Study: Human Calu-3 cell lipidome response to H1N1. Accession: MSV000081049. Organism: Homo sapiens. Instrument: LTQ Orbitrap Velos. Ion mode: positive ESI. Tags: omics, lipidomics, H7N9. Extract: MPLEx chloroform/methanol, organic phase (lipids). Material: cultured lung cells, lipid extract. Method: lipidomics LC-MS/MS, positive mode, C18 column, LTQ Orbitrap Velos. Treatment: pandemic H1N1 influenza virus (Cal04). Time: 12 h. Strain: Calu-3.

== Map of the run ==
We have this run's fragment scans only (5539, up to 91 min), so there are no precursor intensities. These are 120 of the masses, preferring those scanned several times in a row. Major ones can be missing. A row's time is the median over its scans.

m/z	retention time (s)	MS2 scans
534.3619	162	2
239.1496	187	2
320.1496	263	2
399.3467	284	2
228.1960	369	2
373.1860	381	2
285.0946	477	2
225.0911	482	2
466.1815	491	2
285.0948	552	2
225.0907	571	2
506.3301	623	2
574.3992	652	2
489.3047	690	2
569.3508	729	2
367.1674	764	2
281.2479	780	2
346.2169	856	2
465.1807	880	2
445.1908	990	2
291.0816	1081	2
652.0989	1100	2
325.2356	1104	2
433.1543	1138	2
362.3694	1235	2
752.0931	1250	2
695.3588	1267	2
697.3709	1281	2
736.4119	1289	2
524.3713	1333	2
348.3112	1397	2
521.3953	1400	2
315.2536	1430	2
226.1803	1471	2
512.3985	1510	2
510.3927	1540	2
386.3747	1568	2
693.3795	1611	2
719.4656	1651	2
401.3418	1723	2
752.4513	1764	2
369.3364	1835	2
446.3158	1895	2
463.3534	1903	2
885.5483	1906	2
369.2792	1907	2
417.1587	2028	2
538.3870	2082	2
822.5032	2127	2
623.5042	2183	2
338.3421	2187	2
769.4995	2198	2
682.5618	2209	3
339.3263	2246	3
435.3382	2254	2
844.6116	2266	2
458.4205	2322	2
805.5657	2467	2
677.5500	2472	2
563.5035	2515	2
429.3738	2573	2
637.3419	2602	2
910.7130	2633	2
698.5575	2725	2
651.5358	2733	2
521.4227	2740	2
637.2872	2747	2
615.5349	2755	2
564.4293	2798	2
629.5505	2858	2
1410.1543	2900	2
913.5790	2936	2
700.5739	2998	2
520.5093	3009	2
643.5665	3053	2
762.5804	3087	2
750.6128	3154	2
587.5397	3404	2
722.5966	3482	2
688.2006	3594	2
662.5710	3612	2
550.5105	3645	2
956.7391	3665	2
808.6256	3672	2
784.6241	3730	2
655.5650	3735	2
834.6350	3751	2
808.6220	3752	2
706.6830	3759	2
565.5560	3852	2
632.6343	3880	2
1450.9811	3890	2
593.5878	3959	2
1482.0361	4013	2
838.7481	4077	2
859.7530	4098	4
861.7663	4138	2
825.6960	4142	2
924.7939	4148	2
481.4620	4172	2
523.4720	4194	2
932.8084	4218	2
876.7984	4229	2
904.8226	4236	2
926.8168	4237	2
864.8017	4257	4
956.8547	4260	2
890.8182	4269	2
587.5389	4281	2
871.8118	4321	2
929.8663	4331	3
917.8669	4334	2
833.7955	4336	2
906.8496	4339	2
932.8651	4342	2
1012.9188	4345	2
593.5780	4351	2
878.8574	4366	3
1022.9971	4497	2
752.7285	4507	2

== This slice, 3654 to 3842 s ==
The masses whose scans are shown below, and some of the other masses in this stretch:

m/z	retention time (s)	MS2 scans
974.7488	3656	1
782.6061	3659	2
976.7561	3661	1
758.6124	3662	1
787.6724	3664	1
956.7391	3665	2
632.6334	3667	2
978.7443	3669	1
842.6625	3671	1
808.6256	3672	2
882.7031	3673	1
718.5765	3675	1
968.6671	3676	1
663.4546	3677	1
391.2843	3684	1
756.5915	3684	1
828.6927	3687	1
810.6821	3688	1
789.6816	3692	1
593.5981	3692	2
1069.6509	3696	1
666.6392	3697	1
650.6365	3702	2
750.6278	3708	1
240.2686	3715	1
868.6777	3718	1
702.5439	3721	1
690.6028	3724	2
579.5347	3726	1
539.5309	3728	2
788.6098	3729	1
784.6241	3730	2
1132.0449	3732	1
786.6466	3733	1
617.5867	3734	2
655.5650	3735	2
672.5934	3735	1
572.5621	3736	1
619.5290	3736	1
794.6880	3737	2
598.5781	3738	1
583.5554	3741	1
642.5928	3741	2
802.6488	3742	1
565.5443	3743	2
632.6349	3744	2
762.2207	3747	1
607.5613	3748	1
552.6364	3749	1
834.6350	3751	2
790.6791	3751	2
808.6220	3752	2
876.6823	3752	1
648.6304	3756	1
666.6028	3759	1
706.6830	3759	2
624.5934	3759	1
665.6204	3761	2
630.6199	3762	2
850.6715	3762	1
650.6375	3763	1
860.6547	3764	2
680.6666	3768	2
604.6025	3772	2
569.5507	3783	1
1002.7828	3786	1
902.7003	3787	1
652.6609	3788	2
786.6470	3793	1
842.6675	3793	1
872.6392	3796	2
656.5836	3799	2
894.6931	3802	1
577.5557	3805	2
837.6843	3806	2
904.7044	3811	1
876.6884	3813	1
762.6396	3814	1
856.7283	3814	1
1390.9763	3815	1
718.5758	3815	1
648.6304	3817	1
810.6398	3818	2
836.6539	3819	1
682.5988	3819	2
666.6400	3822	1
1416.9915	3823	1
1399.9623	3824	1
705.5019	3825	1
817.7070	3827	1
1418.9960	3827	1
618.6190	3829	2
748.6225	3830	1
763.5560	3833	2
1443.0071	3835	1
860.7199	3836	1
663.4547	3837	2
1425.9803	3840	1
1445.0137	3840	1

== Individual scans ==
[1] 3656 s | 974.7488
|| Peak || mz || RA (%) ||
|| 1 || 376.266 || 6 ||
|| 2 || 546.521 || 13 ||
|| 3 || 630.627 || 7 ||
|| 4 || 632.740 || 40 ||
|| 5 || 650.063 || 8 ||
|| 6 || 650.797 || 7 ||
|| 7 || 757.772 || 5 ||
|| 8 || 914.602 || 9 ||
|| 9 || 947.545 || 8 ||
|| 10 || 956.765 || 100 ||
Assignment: Tentative composition C54H104NO13+. This scan alone may not settle the call.

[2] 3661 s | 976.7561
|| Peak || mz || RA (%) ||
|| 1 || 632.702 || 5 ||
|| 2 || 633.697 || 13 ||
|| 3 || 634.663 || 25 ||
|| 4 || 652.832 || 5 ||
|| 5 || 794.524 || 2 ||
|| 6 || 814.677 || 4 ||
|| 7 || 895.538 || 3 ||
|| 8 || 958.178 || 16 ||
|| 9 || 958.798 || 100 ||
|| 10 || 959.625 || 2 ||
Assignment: Tentative composition C54H104NO13+. What was isolated is the M+2 isotope of that ion.

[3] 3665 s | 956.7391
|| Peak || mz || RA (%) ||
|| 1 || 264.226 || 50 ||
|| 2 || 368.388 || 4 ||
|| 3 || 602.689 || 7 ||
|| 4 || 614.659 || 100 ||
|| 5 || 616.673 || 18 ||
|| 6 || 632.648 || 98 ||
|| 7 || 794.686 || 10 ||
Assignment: A weak lead: Hex2Cer 42:1;O2, C54H103NO13, [M+H-H2O]+. This scan alone may not settle the call. (p = 0.62).
Annotated peaks:
m/z 794.686 C48H92NO7+ (C6H10O5 lost)
m/z 616.673 C43H86N+
m/z 614.659 C43H84N+
m/z 368.388 C24H50NO+

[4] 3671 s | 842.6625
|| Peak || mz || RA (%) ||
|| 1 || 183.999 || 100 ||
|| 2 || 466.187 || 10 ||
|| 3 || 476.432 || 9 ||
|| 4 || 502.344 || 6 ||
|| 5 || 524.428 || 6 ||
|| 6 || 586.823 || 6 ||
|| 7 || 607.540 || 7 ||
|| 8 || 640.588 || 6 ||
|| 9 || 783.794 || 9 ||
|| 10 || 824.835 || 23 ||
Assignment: Composition C48H93NO8P+; not identified further. This scan alone may not settle the call.

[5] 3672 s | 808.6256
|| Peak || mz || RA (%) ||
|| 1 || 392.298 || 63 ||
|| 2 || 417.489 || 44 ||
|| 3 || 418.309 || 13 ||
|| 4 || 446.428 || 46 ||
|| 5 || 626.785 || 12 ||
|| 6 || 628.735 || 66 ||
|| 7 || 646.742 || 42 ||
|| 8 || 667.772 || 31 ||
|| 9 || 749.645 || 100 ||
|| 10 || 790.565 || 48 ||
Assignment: Composition C47H87NO7P+; not identified further. This scan alone may not settle the call. Some main peaks are unassigned, so the spectrum may be mixed.

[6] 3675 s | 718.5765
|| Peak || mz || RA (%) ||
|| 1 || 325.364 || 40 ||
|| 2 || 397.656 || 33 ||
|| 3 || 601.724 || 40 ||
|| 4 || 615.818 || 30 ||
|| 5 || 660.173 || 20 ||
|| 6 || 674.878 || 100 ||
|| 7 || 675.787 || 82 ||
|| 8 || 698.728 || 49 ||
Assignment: Tentative composition C40H81NO7P+. This scan alone may not settle the call.

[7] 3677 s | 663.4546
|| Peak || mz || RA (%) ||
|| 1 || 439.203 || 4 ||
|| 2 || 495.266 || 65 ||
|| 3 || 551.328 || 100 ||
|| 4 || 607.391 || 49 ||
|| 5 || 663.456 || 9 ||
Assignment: [M+H]+ of C42H63O4P, probably Tris(2,4-di-tert-butylphenyl)phosphate, CC(C)(C)c1ccc(OP(=O)(Oc2ccc(C(C)(C)C)cc2C(C)(C)C)Oc2ccc(C(C)(C)C)cc2C(C)(C)C)c(C(C)(C)C)c1. (p = 0.80).
Ranked candidates for C42H63O4P [M+H]+:
80% Tris(2,4-di-tert-butylphenyl)phosphate, CC(C)(C)c1ccc(OP(=O)(Oc2ccc(C(C)(C)C)cc2C(C)(C)C)Oc2ccc(C(C)(C)C)cc2C(C)(C)C)c(C(C)(C)C)c1
4% tris(3,5-ditert-butylphenyl) phosphate, CC(C)(C)c1cc(OP(=O)(Oc2cc(C(C)(C)C)cc(C(C)(C)C)c2)Oc2cc(C(C)(C)C)cc(C(C)(C)C)c2)cc(C(C)(C)C)c1
16% not listed
Annotated peaks:
m/z 663.456 C42H64O4P+ precursor
m/z 607.391 C38H56O4P+ (C4H8 lost)
m/z 551.328 C34H48O4P+ (C8H16 lost)
m/z 495.266 C30H40O4P+ (C12H24 lost)

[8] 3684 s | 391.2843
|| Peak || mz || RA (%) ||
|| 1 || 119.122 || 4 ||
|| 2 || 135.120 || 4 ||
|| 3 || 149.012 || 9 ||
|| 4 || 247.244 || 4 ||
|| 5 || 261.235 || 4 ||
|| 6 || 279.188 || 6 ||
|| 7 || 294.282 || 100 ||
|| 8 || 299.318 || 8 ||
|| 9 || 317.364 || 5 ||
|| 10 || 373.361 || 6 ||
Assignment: Tentative composition C24H39O4+. This scan alone may not settle the call. Some main peaks are unassigned, so the spectrum may be mixed.

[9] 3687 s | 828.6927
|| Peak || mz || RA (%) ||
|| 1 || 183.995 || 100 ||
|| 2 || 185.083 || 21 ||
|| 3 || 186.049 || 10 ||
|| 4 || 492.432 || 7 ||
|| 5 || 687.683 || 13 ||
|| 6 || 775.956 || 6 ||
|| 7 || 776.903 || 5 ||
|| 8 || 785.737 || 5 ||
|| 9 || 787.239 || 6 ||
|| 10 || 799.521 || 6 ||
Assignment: Tentative composition C48H94NO9+. Another ion of the same compound would help confirm this. Some main peaks are unassigned, so the spectrum may be mixed.

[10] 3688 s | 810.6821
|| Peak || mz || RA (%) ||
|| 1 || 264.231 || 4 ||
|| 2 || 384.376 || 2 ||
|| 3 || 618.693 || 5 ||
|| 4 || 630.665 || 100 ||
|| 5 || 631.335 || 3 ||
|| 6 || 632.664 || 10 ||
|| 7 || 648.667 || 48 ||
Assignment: Probably HexCer 42:2;O2, C48H91NO8, as [M+H]+. (p = 0.71).
Annotated peaks:
m/z 648.667 C43H86NO2+ (C5H6O6 lost)
m/z 618.693 C43H88N+ (C5H4O8 lost)

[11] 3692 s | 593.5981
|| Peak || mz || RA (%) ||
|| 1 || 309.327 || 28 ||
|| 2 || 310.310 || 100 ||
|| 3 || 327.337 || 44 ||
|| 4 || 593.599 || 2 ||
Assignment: [M+H]+ of C38H76N2O2; a weak lead is CCCCCCCCCCCCCCCCCC(=O)NCCNC(=O)CCCCCCCCCCCCCCCCC or something close to it. (p = 0.52).
Ranked candidates for C38H76N2O2 [M+H]+:
48% CCCCCCCCCCCCCCCCCC(=O)NCCNC(=O)CCCCCCCCCCCCCCCCC
52% not listed
Annotated peaks:
m/z 593.599 C38H77N2O2+ precursor
m/z 327.337 C20H43N2O+
m/z 310.310 C20H40NO+
m/z 309.327 C20H41N2+

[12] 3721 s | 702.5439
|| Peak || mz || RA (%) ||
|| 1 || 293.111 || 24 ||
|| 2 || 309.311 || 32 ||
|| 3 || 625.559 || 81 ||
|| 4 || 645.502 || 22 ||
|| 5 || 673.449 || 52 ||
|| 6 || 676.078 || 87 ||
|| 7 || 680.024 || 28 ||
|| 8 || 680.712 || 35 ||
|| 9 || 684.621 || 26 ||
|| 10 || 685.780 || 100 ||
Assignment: Tentative composition C39H77NO7P+. This scan alone may not settle the call.

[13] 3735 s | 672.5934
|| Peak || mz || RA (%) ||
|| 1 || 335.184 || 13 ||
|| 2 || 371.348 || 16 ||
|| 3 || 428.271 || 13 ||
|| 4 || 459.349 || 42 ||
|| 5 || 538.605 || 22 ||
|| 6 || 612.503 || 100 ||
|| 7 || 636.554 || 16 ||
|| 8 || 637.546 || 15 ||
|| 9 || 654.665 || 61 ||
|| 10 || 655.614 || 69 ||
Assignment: Tentative composition C43H78NO4+. This scan alone may not settle the call.

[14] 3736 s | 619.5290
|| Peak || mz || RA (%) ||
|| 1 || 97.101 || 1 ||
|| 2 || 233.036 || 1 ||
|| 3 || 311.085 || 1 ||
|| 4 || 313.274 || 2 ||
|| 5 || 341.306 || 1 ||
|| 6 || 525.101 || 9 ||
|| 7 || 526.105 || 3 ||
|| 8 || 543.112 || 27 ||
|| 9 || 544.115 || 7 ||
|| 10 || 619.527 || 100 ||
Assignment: Composition C37H72NaO5+; not identified further.

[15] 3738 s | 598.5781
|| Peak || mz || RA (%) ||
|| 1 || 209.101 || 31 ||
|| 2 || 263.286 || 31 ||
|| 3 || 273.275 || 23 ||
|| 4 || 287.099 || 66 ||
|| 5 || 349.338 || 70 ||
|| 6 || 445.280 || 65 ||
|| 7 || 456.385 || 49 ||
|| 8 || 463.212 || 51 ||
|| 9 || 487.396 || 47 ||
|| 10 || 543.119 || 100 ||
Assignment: Tentative composition C37H76NO4+. This scan alone may not settle the call.

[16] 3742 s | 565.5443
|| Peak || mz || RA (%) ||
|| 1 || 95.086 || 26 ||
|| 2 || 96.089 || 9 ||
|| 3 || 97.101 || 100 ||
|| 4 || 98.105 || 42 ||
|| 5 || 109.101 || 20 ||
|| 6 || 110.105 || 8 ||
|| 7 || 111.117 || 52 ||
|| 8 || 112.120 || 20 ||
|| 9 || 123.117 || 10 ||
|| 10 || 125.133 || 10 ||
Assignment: Small ions: 125.133 C9H17+, 123.117 C9H15+, 111.117 C8H15+, 109.101 C8H13+, 97.101 C7H13+, 95.086 C7H11+. Formula: undetermined. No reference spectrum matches.

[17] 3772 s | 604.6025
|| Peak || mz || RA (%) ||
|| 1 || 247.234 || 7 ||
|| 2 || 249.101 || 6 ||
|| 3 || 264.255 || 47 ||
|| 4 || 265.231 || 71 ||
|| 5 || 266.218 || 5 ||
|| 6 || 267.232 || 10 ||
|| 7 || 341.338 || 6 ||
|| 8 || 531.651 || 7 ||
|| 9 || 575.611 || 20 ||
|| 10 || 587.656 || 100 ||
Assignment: Composition C40H78NO2+; not identified further. This scan alone may not settle the call. Some main peaks are unassigned, so the spectrum may be mixed.

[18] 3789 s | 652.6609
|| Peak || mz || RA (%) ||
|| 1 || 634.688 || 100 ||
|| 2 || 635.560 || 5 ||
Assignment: Composition C42H86NO3+; not identified further. This scan alone may not settle the call. Some main peaks are unassigned, so the spectrum may be mixed.

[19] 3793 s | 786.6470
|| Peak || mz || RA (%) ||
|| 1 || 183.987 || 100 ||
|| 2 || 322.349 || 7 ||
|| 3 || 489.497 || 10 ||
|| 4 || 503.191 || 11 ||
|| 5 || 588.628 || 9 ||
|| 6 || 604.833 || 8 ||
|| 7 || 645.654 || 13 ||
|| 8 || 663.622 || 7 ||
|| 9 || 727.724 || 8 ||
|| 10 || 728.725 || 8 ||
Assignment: Tentative composition C44H89N3O6P+. This scan alone may not settle the call.

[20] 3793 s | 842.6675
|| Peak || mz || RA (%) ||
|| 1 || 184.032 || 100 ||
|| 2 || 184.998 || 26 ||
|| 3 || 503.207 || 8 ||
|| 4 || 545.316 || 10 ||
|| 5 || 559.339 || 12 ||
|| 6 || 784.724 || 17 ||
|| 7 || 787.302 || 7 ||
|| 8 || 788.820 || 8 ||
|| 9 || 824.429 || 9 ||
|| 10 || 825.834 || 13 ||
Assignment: Tentative composition C48H93NO8P+. This scan alone may not settle the call.

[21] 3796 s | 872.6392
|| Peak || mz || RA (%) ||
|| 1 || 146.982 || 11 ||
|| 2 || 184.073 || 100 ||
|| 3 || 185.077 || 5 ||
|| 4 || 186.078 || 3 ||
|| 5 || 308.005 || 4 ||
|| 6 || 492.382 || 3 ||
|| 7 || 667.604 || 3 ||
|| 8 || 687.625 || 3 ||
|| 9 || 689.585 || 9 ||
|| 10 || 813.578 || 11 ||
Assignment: Ion C48H91NO10P+, likely [M+H]+ of C48H90NO10P; structure open. (p = 0.75).
Annotated peaks:
m/z 184.073 C5H15NO4P+

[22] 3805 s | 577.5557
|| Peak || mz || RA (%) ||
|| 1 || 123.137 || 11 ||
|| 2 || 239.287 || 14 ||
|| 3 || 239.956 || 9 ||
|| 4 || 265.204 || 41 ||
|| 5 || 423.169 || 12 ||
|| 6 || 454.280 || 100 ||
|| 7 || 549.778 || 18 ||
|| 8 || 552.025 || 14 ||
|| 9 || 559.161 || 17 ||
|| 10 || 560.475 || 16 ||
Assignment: Tentative composition C38H73O3+. Another ion of the same compound would help confirm this.

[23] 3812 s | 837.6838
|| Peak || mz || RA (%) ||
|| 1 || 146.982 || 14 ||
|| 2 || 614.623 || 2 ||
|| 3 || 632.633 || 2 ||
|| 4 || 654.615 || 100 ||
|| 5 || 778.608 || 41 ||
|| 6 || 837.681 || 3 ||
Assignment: Probably SM 42:1;O2, C47H95N2O6P, as [M+Na]+. (p = 0.83).
Annotated peaks:
m/z 837.681 C47H95N2NaO6P+ precursor
m/z 778.608 C44H86NNaO6P+ (C3H9N lost)
m/z 146.982 C2H5NaO4P+

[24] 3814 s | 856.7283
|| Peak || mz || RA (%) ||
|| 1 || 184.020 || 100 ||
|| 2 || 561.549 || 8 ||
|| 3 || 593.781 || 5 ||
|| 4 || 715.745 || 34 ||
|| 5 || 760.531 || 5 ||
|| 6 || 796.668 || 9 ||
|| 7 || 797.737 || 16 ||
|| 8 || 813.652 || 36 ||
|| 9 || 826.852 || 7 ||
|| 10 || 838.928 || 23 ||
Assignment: Tentative composition C49H99N3O6P+. Another ion of the same compound would help confirm this.

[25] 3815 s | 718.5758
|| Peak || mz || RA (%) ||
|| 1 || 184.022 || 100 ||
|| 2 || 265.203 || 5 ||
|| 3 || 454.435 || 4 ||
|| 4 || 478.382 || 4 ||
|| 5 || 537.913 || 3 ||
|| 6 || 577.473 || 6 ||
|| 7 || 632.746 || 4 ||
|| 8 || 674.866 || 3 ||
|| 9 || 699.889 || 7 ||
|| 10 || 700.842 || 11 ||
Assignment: Tentative composition C40H81NO7P+. This scan alone may not settle the call.

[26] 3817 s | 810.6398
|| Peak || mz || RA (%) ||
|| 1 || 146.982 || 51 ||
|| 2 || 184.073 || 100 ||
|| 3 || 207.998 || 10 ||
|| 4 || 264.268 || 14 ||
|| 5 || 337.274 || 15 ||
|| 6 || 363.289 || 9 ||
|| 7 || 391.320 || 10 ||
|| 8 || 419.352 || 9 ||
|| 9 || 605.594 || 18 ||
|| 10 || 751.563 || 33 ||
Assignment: A weak lead: PE 42:2, C47H90NO8P, [M+H-H2O]+. This scan alone may not settle the call. (p = 0.66).
Annotated peaks:
m/z 751.563 C44H80O7P+ (C3H9N lost)
m/z 419.352 C27H47O3+
m/z 391.320 C25H43O3+
m/z 363.289 C23H39O3+
m/z 337.274 C21H37O3+
m/z 264.268 C18H34N+
m/z 184.073 C5H15NO4P+

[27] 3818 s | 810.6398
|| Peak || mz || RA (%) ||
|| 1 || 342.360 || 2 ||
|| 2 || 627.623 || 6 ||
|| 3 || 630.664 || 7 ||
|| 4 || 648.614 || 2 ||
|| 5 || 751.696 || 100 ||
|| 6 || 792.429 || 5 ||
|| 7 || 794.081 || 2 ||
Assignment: Tentative composition C47H89NO7P+. This scan alone may not settle the call. Some main peaks are unassigned, so the spectrum may be mixed.

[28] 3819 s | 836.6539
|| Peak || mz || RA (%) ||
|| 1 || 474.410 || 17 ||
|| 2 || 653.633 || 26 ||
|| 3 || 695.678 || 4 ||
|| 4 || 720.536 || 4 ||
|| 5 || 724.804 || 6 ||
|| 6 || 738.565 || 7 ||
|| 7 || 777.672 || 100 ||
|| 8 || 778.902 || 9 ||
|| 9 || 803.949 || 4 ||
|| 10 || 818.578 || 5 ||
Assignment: Tentative composition C49H91NO7P+. Some main peaks are unassigned, so the spectrum may be mixed.

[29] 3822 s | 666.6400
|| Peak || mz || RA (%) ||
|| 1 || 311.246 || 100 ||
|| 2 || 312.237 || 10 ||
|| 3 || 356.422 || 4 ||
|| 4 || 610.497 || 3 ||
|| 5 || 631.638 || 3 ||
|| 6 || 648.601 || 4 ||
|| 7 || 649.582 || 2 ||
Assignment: Tentative composition C42H84NO4+. (p = 0.74)

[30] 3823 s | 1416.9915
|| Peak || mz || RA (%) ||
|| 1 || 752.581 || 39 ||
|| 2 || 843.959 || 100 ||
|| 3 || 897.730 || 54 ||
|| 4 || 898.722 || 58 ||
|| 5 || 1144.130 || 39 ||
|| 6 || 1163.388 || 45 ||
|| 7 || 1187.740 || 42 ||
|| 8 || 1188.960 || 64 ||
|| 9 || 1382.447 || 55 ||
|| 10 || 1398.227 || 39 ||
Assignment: Tentative composition C77H144NO17P2+. Some main peaks are unassigned, so the spectrum may be mixed.

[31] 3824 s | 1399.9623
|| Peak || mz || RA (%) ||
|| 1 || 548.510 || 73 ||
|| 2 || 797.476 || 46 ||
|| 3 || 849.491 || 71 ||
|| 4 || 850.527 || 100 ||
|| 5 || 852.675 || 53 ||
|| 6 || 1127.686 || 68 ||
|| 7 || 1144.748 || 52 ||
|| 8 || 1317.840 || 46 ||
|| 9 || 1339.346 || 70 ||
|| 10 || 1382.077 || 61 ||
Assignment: Tentative composition C77H141O17P2+. Another ion of the same compound would help confirm this. Some main peaks are unassigned, so the spectrum may be mixed.

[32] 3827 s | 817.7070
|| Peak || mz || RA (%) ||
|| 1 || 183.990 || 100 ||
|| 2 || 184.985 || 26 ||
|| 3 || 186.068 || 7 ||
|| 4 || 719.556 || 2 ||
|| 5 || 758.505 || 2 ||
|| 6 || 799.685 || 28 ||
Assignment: Tentative composition C47H96N2O6P+. What was isolated is the M+2 isotope of that ion.

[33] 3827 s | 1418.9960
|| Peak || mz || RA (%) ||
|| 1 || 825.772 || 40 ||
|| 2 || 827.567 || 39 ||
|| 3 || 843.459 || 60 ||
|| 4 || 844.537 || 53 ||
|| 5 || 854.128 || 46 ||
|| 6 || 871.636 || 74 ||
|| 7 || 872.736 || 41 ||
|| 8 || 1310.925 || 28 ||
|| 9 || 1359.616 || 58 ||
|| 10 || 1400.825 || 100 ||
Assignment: Tentative composition C77H144NO17P2+. What was isolated is the M+2 isotope of that ion.

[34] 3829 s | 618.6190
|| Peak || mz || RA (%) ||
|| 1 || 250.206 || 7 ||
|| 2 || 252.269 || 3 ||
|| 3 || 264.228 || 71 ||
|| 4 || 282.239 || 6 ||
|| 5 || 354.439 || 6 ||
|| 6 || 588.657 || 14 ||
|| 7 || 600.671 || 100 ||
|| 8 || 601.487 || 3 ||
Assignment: Tentative composition C41H80NO2+. Some main peaks are unassigned, so the spectrum may be mixed.

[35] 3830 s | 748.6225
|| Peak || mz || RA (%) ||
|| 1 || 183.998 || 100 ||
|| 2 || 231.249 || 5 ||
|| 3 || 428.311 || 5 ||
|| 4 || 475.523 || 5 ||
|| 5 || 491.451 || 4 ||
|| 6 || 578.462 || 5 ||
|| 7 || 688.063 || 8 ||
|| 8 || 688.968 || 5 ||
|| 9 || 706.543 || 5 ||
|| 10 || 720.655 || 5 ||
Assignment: Tentative composition C42H87NO7P+. This scan alone may not settle the call. Some main peaks are unassigned, so the spectrum may be mixed.

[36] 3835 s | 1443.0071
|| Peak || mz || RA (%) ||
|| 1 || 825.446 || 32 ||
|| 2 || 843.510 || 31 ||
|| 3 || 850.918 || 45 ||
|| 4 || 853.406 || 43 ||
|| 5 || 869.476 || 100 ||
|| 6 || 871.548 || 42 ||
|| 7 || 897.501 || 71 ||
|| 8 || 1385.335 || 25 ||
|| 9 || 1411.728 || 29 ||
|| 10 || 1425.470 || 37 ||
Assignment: Tentative composition C79H146NO17P2+. Some main peaks are unassigned, so the spectrum may be mixed.

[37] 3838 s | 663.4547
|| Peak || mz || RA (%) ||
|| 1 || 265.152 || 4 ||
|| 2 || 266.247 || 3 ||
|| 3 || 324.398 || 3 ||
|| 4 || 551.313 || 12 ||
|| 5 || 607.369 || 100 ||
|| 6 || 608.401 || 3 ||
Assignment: Composition C42H64O4P+; not identified further. This scan alone may not settle the call.

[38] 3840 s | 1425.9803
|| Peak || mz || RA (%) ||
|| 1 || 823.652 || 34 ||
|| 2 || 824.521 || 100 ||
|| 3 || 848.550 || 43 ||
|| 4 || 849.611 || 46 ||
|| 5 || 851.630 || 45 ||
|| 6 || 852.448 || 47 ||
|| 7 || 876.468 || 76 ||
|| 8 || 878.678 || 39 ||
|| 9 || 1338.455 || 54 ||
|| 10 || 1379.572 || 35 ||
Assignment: Tentative composition C79H143O17P2+. Another ion of the same compound would help confirm this. Some main peaks are unassigned, so the spectrum may be mixed.

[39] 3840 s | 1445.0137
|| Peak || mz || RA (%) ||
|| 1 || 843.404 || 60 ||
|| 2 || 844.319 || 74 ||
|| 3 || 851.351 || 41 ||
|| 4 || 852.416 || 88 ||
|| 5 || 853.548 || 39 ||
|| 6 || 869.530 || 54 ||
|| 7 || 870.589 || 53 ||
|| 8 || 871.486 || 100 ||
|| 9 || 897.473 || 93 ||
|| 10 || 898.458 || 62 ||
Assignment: Tentative composition C79H146NO17P2+. What was isolated is the M+2 isotope of that ion.

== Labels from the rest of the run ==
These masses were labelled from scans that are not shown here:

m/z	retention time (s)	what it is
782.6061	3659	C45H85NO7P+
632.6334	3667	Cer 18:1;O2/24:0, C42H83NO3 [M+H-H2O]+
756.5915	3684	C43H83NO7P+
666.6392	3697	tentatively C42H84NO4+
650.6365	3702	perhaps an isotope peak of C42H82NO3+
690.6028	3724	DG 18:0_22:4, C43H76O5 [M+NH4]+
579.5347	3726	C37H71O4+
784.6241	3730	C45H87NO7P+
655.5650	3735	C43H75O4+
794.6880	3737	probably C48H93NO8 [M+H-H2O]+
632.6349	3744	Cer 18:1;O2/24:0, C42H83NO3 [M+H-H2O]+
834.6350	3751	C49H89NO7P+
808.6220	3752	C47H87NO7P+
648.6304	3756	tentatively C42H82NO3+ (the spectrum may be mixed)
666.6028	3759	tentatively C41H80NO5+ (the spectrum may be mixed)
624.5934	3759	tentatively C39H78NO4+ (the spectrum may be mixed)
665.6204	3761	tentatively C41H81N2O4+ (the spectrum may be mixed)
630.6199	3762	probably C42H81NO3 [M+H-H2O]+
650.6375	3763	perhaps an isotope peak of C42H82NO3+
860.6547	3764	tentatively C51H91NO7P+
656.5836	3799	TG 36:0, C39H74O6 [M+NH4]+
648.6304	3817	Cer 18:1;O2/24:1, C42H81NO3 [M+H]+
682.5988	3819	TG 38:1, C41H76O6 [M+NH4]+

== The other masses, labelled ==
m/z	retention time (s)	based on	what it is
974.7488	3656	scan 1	tentatively C54H104NO13+
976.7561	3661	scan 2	perhaps an isotope peak of C54H104NO13+
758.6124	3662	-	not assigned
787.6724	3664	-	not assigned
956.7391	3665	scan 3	tentatively Hex2Cer 42:1;O2, C54H103NO13 [M+H-H2O]+
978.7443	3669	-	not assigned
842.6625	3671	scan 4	probably C48H93NO8P+
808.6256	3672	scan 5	probably C47H87NO7P+ (the spectrum may be mixed)
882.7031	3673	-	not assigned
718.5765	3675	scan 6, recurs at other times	tentatively C40H81NO7P+ (perhaps background, or a peak's tail)
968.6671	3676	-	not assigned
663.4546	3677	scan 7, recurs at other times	likely Tris(2,4-di-tert-butylphenyl)phosphate, C42H63O4P [M+H]+, usually a lab contaminant (perhaps background, or a peak's tail)
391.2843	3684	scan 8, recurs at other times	tentatively C24H39O4+ (the spectrum may be mixed) (perhaps background, or a peak's tail)
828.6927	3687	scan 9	tentatively C48H94NO9+ (the spectrum may be mixed)
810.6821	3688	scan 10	likely HexCer 42:2;O2, C48H91NO8 [M+H]+
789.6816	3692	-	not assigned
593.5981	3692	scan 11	tentatively CCCCCCCCCCCCCCCCCC(=O)NCCNC(=O)CCCCCCCCCCCCCCCCC or an isomer, C38H76N2O2 [M+H]+, usually a lab contaminant
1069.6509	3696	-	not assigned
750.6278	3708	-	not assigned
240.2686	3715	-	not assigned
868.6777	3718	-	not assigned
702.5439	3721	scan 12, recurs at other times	tentatively C39H77NO7P+ (perhaps background, or a peak's tail)
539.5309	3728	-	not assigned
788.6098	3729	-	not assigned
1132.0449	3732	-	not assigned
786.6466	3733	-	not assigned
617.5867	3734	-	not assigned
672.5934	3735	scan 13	tentatively C43H78NO4+
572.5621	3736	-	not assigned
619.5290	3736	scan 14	probably C37H72NaO5+
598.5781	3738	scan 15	tentatively C37H76NO4+
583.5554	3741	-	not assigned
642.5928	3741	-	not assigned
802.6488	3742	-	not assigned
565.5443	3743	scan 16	not assigned
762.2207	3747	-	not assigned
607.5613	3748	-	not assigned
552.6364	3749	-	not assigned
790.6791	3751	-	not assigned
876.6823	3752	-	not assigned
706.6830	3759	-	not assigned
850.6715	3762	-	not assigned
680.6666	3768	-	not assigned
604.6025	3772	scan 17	probably C40H78NO2+ (the spectrum may be mixed)
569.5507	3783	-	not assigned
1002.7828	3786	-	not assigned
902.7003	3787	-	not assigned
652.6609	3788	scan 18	probably C42H86NO3+ (the spectrum may be mixed)
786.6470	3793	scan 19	tentatively C44H89N3O6P+
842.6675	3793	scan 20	tentatively C48H93NO8P+
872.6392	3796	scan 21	probably C48H90NO10P [M+H]+
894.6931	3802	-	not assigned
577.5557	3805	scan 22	tentatively C38H73O3+
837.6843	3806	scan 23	likely SM 42:1;O2, C47H95N2O6P [M+Na]+
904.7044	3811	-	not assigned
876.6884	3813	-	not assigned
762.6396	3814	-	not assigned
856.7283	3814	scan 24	tentatively C49H99N3O6P+
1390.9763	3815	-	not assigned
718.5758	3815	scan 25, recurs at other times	tentatively C40H81NO7P+ (perhaps background, or a peak's tail)
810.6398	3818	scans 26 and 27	tentatively PE 42:2, C47H90NO8P [M+H-H2O]+
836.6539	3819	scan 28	tentatively C49H91NO7P+ (the spectrum may be mixed)
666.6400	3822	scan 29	tentatively C42H84NO4+
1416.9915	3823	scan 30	tentatively C77H144NO17P2+ (the spectrum may be mixed)
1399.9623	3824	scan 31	tentatively C77H141O17P2+ (the spectrum may be mixed)
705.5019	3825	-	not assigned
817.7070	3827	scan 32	perhaps an isotope peak of C47H96N2O6P+
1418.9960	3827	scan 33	perhaps an isotope peak of C77H144NO17P2+
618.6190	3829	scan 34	tentatively C41H80NO2+ (the spectrum may be mixed)
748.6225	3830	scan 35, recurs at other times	tentatively C42H87NO7P+ (the spectrum may be mixed) (perhaps background, or a peak's tail)
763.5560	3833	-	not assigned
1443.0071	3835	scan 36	tentatively C79H146NO17P2+ (the spectrum may be mixed)
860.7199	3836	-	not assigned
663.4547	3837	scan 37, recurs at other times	probably C42H64O4P+ (perhaps background, or a peak's tail)
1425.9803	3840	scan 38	tentatively C79H143O17P2+ (the spectrum may be mixed)
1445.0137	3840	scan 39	perhaps an isotope peak of C79H146NO17P2+